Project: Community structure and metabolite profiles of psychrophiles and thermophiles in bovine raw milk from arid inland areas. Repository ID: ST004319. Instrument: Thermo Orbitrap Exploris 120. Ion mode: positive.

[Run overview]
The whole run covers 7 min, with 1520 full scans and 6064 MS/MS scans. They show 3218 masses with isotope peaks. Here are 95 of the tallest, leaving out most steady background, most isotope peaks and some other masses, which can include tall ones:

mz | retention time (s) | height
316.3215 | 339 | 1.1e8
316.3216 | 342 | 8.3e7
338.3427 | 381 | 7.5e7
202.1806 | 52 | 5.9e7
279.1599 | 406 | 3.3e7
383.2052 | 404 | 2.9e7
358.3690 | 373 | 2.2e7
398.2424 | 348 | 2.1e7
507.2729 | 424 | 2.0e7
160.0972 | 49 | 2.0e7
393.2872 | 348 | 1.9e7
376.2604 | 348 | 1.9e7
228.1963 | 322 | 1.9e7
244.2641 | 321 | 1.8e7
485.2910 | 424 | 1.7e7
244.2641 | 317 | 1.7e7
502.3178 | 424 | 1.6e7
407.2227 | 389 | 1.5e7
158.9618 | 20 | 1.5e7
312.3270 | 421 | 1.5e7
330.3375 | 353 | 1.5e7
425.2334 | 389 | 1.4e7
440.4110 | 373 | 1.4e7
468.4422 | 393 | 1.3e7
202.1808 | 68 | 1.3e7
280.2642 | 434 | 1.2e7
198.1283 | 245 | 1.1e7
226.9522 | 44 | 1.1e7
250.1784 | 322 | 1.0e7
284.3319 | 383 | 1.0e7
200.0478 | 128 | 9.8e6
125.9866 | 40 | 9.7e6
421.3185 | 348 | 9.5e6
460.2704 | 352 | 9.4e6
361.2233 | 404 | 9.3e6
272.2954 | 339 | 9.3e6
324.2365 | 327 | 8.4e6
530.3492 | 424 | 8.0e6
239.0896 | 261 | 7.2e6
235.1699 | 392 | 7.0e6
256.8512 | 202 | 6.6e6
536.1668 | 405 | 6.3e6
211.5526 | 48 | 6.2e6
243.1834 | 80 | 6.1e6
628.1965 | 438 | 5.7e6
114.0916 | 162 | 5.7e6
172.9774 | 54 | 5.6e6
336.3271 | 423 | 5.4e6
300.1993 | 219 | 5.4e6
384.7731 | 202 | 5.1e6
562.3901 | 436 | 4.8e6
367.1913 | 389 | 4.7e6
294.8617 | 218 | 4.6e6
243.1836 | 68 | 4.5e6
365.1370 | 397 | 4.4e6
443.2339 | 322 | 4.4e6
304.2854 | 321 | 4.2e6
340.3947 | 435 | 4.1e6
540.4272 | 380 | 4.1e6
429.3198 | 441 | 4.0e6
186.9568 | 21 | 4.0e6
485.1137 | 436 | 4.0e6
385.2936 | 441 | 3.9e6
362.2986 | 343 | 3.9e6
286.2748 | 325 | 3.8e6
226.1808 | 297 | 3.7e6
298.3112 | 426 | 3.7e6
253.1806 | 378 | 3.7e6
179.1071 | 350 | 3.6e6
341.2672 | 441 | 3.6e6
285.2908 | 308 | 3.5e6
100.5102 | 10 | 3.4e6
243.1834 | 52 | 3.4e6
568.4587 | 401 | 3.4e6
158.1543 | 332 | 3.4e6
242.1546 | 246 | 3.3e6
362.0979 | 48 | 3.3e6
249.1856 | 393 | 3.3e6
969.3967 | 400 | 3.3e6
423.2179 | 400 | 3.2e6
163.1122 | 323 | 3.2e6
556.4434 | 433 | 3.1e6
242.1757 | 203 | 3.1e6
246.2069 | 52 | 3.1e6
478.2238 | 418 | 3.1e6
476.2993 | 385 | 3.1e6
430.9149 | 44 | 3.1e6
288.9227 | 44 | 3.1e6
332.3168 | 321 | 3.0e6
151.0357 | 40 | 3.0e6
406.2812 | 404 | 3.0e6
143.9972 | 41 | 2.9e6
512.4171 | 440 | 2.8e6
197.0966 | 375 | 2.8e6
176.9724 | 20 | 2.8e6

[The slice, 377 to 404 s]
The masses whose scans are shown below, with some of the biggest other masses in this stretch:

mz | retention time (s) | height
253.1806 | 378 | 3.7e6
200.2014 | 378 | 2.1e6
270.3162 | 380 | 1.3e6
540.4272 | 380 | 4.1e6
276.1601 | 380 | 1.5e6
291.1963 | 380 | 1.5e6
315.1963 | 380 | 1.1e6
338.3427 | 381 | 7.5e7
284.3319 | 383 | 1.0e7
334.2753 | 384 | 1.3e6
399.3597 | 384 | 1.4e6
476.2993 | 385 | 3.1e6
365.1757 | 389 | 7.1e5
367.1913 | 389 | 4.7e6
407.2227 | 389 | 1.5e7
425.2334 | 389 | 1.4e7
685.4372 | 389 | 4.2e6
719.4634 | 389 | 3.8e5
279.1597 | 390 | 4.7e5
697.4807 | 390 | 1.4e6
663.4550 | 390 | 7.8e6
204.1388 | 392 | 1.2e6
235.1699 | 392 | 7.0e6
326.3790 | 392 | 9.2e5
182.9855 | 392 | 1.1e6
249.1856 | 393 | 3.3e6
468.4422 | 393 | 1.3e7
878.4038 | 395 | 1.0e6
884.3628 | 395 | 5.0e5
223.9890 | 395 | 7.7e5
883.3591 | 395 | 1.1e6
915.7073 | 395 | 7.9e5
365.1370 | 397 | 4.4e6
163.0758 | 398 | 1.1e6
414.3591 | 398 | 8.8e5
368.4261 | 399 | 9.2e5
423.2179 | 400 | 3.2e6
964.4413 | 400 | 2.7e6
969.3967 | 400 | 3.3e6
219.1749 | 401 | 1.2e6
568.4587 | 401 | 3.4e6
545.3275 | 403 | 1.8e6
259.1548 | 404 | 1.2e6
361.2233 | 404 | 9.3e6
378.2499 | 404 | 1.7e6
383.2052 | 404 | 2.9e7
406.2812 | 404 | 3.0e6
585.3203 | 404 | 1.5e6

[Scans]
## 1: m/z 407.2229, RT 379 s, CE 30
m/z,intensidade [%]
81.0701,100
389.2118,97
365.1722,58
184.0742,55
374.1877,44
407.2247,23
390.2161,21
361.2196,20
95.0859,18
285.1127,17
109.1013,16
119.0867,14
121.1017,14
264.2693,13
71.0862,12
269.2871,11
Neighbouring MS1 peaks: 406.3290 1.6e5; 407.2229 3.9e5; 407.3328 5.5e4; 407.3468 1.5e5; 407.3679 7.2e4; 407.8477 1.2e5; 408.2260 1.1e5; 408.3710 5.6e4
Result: Precursor loses H2O to 389.2118. By mass alone: 121.1017 C9H13+, 109.1013 C8H13+, 95.0859 C7H11+, 81.0701 C6H9+, 71.0862 C5H11+. No confident formula. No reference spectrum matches. The spectrum may be mixed.

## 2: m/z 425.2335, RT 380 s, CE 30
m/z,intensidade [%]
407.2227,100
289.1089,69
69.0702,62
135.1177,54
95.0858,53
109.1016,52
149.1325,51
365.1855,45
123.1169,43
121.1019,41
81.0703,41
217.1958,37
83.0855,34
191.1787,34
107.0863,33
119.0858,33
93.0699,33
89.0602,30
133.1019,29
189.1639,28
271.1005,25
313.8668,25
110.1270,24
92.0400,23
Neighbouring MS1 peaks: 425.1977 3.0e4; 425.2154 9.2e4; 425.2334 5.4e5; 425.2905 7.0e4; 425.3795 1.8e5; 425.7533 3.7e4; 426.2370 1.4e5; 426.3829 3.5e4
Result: Best ion formula, uncertain: C26H33O5+. Estimated probability 0.88.
Fragment ions:
407.2227: C26H31O4+ loss of H2O
217.1958: C16H25+
189.1639: C14H21+
149.1325: C11H17+
135.1177: C10H15+
133.1019: C10H13+
123.1169: C9H15+
121.1019: C9H13+
119.0858: C9H11+
109.1016: C8H13+
107.0863: C8H11+
95.0858: C7H11+
93.0699: C7H9+
83.0855: C6H11+
81.0703: C6H9+
69.0702: C5H9+

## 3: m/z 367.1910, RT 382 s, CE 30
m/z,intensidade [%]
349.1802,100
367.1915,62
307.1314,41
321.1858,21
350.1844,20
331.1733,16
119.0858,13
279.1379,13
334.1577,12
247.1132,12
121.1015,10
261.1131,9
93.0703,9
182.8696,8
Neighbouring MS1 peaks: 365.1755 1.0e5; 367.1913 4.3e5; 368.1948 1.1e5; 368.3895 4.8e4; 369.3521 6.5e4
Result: Best ion formula, uncertain: C23H27O4+. Estimated probability 0.70.
Fragment ions:
367.1915: C23H27O4+ precursor
349.1802: C23H25O3+ loss of H2O
334.1577: C22H22O3+•
321.1858: C22H25O2+ loss of CH2O2
279.1379: C19H19O2+ loss of C4H8O2
261.1131: C15H17O4+
247.1132: C18H15O+
121.1015: C9H13+
119.0858: C9H11+
93.0703: C7H9+

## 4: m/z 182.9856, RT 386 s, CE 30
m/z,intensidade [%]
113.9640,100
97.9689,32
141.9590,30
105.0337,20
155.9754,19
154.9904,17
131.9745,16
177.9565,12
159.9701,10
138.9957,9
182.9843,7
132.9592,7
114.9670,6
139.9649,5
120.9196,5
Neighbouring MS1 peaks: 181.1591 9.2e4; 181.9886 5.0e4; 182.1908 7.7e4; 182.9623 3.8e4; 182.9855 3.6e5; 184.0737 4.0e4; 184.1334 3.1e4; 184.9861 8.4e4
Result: Likely inorganic or metal-containing ion. Estimated probability 0.80.

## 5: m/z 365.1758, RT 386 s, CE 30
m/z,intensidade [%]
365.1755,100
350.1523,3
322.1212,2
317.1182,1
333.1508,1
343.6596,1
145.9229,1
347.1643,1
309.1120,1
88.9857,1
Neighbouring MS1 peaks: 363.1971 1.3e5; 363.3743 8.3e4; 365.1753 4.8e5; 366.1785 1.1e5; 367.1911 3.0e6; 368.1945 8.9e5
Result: Best ion formula, uncertain: C23H25O4+. Estimated probability 0.89.
Fragment ions:
365.1755: C23H25O4+ precursor
350.1523: C22H22O4+•
347.1643: C23H23O3+ loss of H2O
322.1212: C20H18O4+•
317.1182: C21H17O3+
309.1120: C19H17O4+ loss of C4H8
Chance of each structure for C23H24O4 [M+H]+:
COc1ccc(-c2oc3c(CC=C(C)C)c(C)cc(O)c3c(=O)c2C)cc1: 0.06
3-ethyl-2-methoxy-5,6-bis(4-methoxyphenyl)phenol, CCc1cc(-c2ccc(OC)cc2)c(-c2ccc(OC)cc2)c(O)c1OC: 0.04
none of these: 0.90

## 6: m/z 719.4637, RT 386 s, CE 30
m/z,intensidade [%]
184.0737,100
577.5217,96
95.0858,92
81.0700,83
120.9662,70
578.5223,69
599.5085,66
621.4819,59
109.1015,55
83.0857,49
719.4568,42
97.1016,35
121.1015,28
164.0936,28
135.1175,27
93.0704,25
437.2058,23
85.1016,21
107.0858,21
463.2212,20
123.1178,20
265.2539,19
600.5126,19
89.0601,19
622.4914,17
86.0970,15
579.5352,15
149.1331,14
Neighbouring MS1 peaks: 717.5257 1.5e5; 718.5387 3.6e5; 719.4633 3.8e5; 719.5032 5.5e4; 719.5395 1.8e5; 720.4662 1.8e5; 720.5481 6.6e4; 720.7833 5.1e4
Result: By mass alone: 164.0936 C7H10N5+, 149.1331 C11H17+, 135.1175 C10H15+, 121.1015 C9H13+, 109.1015 C8H13+, 107.0858 C8H11+, 97.1016 C7H13+, 95.0858 C7H11+, 93.0704 C7H9+, 89.0601 C4H9O2+, 86.0970 C5H12N+, 85.1016 C6H13+, 83.0857 C6H11+, 81.0700 C6H9+. No confident formula. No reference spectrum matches.

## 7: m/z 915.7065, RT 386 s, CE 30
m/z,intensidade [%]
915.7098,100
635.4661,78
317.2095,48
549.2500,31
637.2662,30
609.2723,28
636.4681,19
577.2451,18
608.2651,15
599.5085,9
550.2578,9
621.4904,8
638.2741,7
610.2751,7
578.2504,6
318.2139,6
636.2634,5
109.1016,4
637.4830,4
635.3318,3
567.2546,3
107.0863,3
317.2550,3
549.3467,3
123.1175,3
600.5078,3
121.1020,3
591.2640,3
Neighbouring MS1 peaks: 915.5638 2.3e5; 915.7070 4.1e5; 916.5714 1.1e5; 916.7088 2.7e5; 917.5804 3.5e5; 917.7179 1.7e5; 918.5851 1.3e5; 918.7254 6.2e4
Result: Best ion formula, uncertain: C57H96NaO7+.

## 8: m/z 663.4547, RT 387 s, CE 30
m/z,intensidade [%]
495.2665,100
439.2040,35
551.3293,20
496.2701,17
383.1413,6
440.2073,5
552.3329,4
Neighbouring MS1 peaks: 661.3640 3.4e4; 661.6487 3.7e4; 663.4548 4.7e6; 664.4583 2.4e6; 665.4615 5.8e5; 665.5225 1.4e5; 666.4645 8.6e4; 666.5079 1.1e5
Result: [M+H]+ of C42H63O4P, probably Tris(2,4-di-tert-butylphenyl)phosphate, CC(C)(C)c1ccc(OP(=O)(Oc2ccc(C(C)(C)C)cc2C(C)(C)C)Oc2ccc(C(C)(C)C)cc2C(C)(C)C)c(C(C)(C)C)c1. Estimated probability 0.83. Class: Organic phosphoric acids and derivatives.
Fragment ions:
551.3293: C34H48O4P+
495.2665: C30H40O4P+
439.2040: C26H32O4P+
383.1413: C22H24O4P+
Chance of each structure for C42H63O4P [M+H]+:
Tris(2,4-di-tert-butylphenyl)phosphate, CC(C)(C)c1ccc(OP(=O)(Oc2ccc(C(C)(C)C)cc2C(C)(C)C)Oc2ccc(C(C)(C)C)cc2C(C)(C)C)c(C(C)(C)C)c1: 0.83
none of these: 0.17

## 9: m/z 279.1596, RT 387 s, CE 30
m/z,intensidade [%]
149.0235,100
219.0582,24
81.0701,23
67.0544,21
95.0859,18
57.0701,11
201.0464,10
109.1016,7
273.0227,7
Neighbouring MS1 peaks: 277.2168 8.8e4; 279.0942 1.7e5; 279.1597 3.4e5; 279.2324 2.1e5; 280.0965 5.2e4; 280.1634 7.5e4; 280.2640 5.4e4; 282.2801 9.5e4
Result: Tentatively Dibutyl phthalate, CCCCOC(=O)c1ccccc1C(=O)OCCCC or a related isomer (C16H22O4, [M+H]+). Estimated probability 0.64. Class: Benzene and substituted derivatives. The spectrum may be mixed.
Fragment ions:
149.0235: C8H5O3+
109.1016: C8H13+
95.0859: C7H11+
81.0701: C6H9+
67.0544: C5H7+
57.0701: C4H9+

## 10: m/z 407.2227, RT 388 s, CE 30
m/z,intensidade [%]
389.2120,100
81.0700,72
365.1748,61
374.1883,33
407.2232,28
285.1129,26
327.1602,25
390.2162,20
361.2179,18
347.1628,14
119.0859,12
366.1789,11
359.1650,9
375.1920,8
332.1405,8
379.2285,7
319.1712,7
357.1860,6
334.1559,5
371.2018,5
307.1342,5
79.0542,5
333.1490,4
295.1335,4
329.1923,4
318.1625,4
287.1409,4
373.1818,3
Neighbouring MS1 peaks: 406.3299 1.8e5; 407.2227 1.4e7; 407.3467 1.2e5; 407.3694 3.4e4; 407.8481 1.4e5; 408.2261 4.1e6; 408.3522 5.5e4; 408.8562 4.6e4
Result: Best ion formula, uncertain: C26H31O4+. Estimated probability 0.55.
Fragment ions:
407.2232: C26H31O4+ precursor
389.2120: C26H29O3+ loss of H2O
379.2285: C25H31O3+ loss of CO
374.1883: C25H26O3+•
371.2018: C26H27O2+ loss of 2 H2O
365.1748: C23H25O4+ loss of C3H6
361.2179: C25H29O2+ loss of CH2O2
359.1650: C24H23O3+
357.1860: C25H25O2+
333.1490: C22H21O3+ loss of C4H10O
327.1602: C20H23O4+ loss of C6H8
307.1342: C20H19O3+
285.1129: C17H17O4+
119.0859: C9H11+
81.0700: C6H9+
79.0542: C6H7+

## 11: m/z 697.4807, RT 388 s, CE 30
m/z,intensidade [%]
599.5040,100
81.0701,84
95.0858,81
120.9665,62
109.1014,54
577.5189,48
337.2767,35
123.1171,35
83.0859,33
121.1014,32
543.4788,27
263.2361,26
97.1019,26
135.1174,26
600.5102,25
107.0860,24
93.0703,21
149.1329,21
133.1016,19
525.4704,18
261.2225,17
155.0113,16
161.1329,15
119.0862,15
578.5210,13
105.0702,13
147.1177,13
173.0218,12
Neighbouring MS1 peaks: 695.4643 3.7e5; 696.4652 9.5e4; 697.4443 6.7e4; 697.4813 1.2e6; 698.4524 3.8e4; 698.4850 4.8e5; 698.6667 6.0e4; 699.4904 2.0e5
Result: A weak lead: PA 36:4, C39H69O8P, [M+H]+. A better scan would help confirm this. Estimated probability 0.53.
Fragment ions:
599.5040: C39H67O4+ loss of H3PO4
577.5189: C37H69O4+
543.4788: C36H63O3+
261.2225: C18H29O+
173.0218: C3H10O6P+
161.1329: C12H17+
155.0113: C3H8O5P+
149.1329: C11H17+
147.1177: C11H15+
135.1174: C10H15+
133.1016: C10H13+
123.1171: C9H15+
121.1014: C9H13+
119.0862: C9H11+
109.1014: C8H13+
107.0860: C8H11+
105.0702: C8H9+
97.1019: C7H13+
95.0858: C7H11+
93.0703: C7H9+
83.0859: C6H11+
81.0701: C6H9+

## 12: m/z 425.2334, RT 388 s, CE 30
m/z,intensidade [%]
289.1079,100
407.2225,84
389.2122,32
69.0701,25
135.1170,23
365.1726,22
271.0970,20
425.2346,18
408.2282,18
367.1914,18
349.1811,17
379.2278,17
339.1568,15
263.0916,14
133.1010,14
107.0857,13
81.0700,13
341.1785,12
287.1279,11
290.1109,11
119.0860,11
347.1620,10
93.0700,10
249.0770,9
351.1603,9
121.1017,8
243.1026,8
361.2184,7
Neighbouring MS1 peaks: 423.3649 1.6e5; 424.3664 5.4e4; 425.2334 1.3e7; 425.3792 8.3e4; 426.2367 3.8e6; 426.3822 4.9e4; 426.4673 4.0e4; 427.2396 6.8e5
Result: The ion is C26H33O5+. Estimated probability 0.94.
Fragment ions:
425.2346: C26H33O5+ precursor
407.2225: C26H31O4+ loss of H2O
389.2122: C26H29O3+ loss of 2 H2O
379.2278: C25H31O3+ loss of CH2O2
367.1914: C23H27O4+ loss of C3H6O
351.1603: C22H23O4+ loss of C4H10O
349.1811: C23H25O3+ loss of C3H8O2
289.1079: C16H17O5+
287.1279: C17H19O4+
271.0970: C16H15O4+
263.0916: C14H15O5+
249.0770: C13H13O5+
243.1026: C15H15O3+
135.1170: C10H15+
133.1010: C10H13+
121.1017: C9H13+
119.0860: C9H11+
107.0857: C8H11+
93.0700: C7H9+
81.0700: C6H9+
69.0701: C5H9+

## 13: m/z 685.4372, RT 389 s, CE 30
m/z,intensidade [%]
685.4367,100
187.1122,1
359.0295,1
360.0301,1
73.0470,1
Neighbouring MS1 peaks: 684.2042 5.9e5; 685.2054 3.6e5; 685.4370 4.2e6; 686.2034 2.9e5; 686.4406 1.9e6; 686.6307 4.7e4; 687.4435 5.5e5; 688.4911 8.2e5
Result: Likely siloxane background ion. A better scan would help confirm this. Estimated probability 0.93.

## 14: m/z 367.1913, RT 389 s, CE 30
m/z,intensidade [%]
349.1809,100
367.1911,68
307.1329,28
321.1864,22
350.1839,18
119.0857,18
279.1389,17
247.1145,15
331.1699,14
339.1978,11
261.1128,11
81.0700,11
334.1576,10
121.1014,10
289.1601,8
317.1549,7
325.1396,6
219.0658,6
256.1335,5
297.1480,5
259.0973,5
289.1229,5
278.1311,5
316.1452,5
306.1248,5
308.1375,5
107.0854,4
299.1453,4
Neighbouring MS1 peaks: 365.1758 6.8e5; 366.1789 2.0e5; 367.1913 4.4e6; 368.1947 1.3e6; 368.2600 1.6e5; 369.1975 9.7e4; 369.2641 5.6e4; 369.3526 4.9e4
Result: Comes out with scan 12, which has this ion among its fragments, so it may be a piece formed before the scan. From this scan alone: The ion is C23H27O4+. Estimated probability 0.96.
Fragment ions:
367.1911: C23H27O4+ precursor
349.1809: C23H25O3+ loss of H2O
334.1576: C22H22O3+•
331.1699: C23H23O2+ loss of 2 H2O
321.1864: C22H25O2+ loss of CH2O2
317.1549: C22H21O2+
307.1329: C20H19O3+ loss of C3H8O
289.1601: C21H21O+ loss of C2H6O3
289.1229: C20H17O2+
279.1389: C19H19O2+ loss of C4H8O2
261.1128: C15H17O4+
259.0973: C15H15O4+
219.0658: C12H11O4+
121.1014: C9H13+
119.0857: C9H11+
107.0854: C8H11+
81.0700: C6H9+

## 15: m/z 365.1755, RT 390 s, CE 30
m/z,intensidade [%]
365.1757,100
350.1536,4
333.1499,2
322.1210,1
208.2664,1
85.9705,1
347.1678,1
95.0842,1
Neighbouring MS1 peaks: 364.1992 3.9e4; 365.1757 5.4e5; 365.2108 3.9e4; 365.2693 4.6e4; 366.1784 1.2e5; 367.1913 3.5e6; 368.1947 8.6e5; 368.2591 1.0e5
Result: Comes out with scan 10, which has this ion among its fragments, so it may be a piece broken off in the ion source. From this scan alone: Best ion formula, uncertain: C23H25O4+. A better scan would help confirm this.

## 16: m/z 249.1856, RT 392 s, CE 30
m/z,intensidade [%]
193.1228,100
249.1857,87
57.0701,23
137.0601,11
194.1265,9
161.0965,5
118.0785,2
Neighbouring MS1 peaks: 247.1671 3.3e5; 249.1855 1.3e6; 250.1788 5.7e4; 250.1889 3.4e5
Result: The ion is C16H25O2+. Estimated probability 1.00.
Fragment ions:
249.1857: C16H25O2+ precursor
193.1228: C12H17O2+ loss of C4H8
161.0965: C11H13O+ loss of C5H12O
137.0601: C8H9O2+
57.0701: C4H9+

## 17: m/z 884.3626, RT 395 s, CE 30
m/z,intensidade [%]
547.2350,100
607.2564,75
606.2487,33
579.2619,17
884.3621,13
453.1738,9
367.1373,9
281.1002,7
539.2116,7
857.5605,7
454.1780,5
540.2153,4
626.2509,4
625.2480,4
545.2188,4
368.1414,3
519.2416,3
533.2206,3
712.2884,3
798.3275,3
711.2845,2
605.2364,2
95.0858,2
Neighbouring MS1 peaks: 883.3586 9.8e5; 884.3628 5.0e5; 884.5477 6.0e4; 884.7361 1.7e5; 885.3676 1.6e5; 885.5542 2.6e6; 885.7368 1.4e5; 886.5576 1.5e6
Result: Best ion formula, uncertain: C40H60NaO20+. What was isolated is the M+1 isotope of that ion.

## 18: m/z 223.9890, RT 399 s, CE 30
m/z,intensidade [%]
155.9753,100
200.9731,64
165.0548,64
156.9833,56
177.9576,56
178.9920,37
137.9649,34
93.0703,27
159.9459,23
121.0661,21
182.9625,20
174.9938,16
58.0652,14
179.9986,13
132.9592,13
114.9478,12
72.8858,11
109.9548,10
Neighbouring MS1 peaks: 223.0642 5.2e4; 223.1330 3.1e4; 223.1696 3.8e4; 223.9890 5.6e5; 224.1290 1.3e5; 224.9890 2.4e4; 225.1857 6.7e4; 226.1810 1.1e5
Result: Likely inorganic or metal-containing ion. Estimated probability 0.80.

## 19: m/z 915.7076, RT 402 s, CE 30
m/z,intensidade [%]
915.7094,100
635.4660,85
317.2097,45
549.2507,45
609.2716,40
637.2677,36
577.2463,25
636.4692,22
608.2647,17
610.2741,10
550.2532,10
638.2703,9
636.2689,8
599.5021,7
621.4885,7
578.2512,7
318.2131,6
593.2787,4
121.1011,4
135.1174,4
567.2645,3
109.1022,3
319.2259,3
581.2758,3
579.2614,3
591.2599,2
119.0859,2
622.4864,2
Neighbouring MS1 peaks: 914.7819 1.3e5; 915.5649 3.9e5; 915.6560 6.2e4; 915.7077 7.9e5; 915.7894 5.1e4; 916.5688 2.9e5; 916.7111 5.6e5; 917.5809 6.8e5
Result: Best ion formula, uncertain: C57H96NaO7+. A better scan would help confirm this.

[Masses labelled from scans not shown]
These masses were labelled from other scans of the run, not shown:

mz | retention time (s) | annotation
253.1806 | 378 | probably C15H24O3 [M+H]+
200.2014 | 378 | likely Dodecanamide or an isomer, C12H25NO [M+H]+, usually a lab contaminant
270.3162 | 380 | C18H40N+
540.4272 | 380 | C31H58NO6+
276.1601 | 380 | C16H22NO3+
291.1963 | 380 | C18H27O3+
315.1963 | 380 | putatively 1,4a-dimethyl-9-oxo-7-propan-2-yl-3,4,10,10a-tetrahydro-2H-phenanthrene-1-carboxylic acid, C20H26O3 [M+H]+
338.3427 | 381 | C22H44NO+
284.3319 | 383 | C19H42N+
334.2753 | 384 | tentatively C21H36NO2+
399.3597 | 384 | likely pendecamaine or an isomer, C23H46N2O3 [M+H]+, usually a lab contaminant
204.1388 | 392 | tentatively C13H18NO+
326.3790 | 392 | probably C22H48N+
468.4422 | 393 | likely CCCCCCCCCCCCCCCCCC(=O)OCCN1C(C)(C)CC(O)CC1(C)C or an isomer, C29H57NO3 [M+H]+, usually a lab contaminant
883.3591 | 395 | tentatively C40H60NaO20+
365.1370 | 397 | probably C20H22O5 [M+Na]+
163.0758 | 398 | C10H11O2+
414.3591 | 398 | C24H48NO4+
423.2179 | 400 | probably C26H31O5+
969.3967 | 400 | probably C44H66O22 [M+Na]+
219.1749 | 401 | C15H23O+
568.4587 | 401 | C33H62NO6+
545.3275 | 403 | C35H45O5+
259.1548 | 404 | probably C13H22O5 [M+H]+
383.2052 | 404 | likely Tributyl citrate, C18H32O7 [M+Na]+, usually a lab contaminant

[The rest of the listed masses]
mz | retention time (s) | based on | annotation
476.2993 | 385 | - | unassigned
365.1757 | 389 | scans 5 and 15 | tentatively C23H25O4+
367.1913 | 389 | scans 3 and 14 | tentatively C23H27O4+
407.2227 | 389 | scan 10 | tentatively C26H31O4+
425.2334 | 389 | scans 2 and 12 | tentatively C26H33O5+
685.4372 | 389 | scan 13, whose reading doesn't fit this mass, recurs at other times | unassigned (perhaps background, or a peak's tail)
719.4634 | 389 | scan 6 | unassigned
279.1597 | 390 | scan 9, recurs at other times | tentatively Dibutyl phthalate or an isomer, C16H22O4 [M+H]+ (the spectrum may be mixed), usually a lab contaminant (perhaps background, or a peak's tail)
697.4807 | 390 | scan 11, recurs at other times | tentatively PA 36:4, C39H69O8P [M+H]+ (perhaps background, or a peak's tail)
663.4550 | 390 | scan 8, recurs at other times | likely Tris(2,4-di-tert-butylphenyl)phosphate, C42H63O4P [M+H]+, usually a lab contaminant (perhaps background, or a peak's tail)
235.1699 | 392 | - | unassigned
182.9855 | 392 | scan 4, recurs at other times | probably an inorganic or metal-containing ion (perhaps background, or a peak's tail)
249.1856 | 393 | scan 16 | C16H25O2+
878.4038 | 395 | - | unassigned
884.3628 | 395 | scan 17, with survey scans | probably an isotope peak of 883.3591
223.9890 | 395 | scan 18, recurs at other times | probably an inorganic or metal-containing ion (perhaps background, or a peak's tail)
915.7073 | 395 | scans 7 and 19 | tentatively C57H96NaO7+
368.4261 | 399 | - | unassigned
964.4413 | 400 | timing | probably [M+NH4]+ of the molecule that gives 969.3967 (C44H66O22)
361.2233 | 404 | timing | probably [M+H]+ of the molecule that gives 383.2052 (likely Tributyl citrate), usually a lab contaminant
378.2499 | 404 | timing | probably [M+NH4]+ of the molecule that gives 383.2052 (likely Tributyl citrate), usually a lab contaminant
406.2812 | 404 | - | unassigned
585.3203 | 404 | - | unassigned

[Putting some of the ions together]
- At 400 s, 2 masses probably come from one molecule, C44H66O22: 969.3967 [M+Na]+ and 964.4413 [M+NH4]+.
- At 404 s, 3 masses probably come from one molecule, likely Tributyl citrate (C18H32O7), usually a lab contaminant: 383.2052 [M+Na]+, 361.2233 [M+H]+ and 378.2499 [M+NH4]+.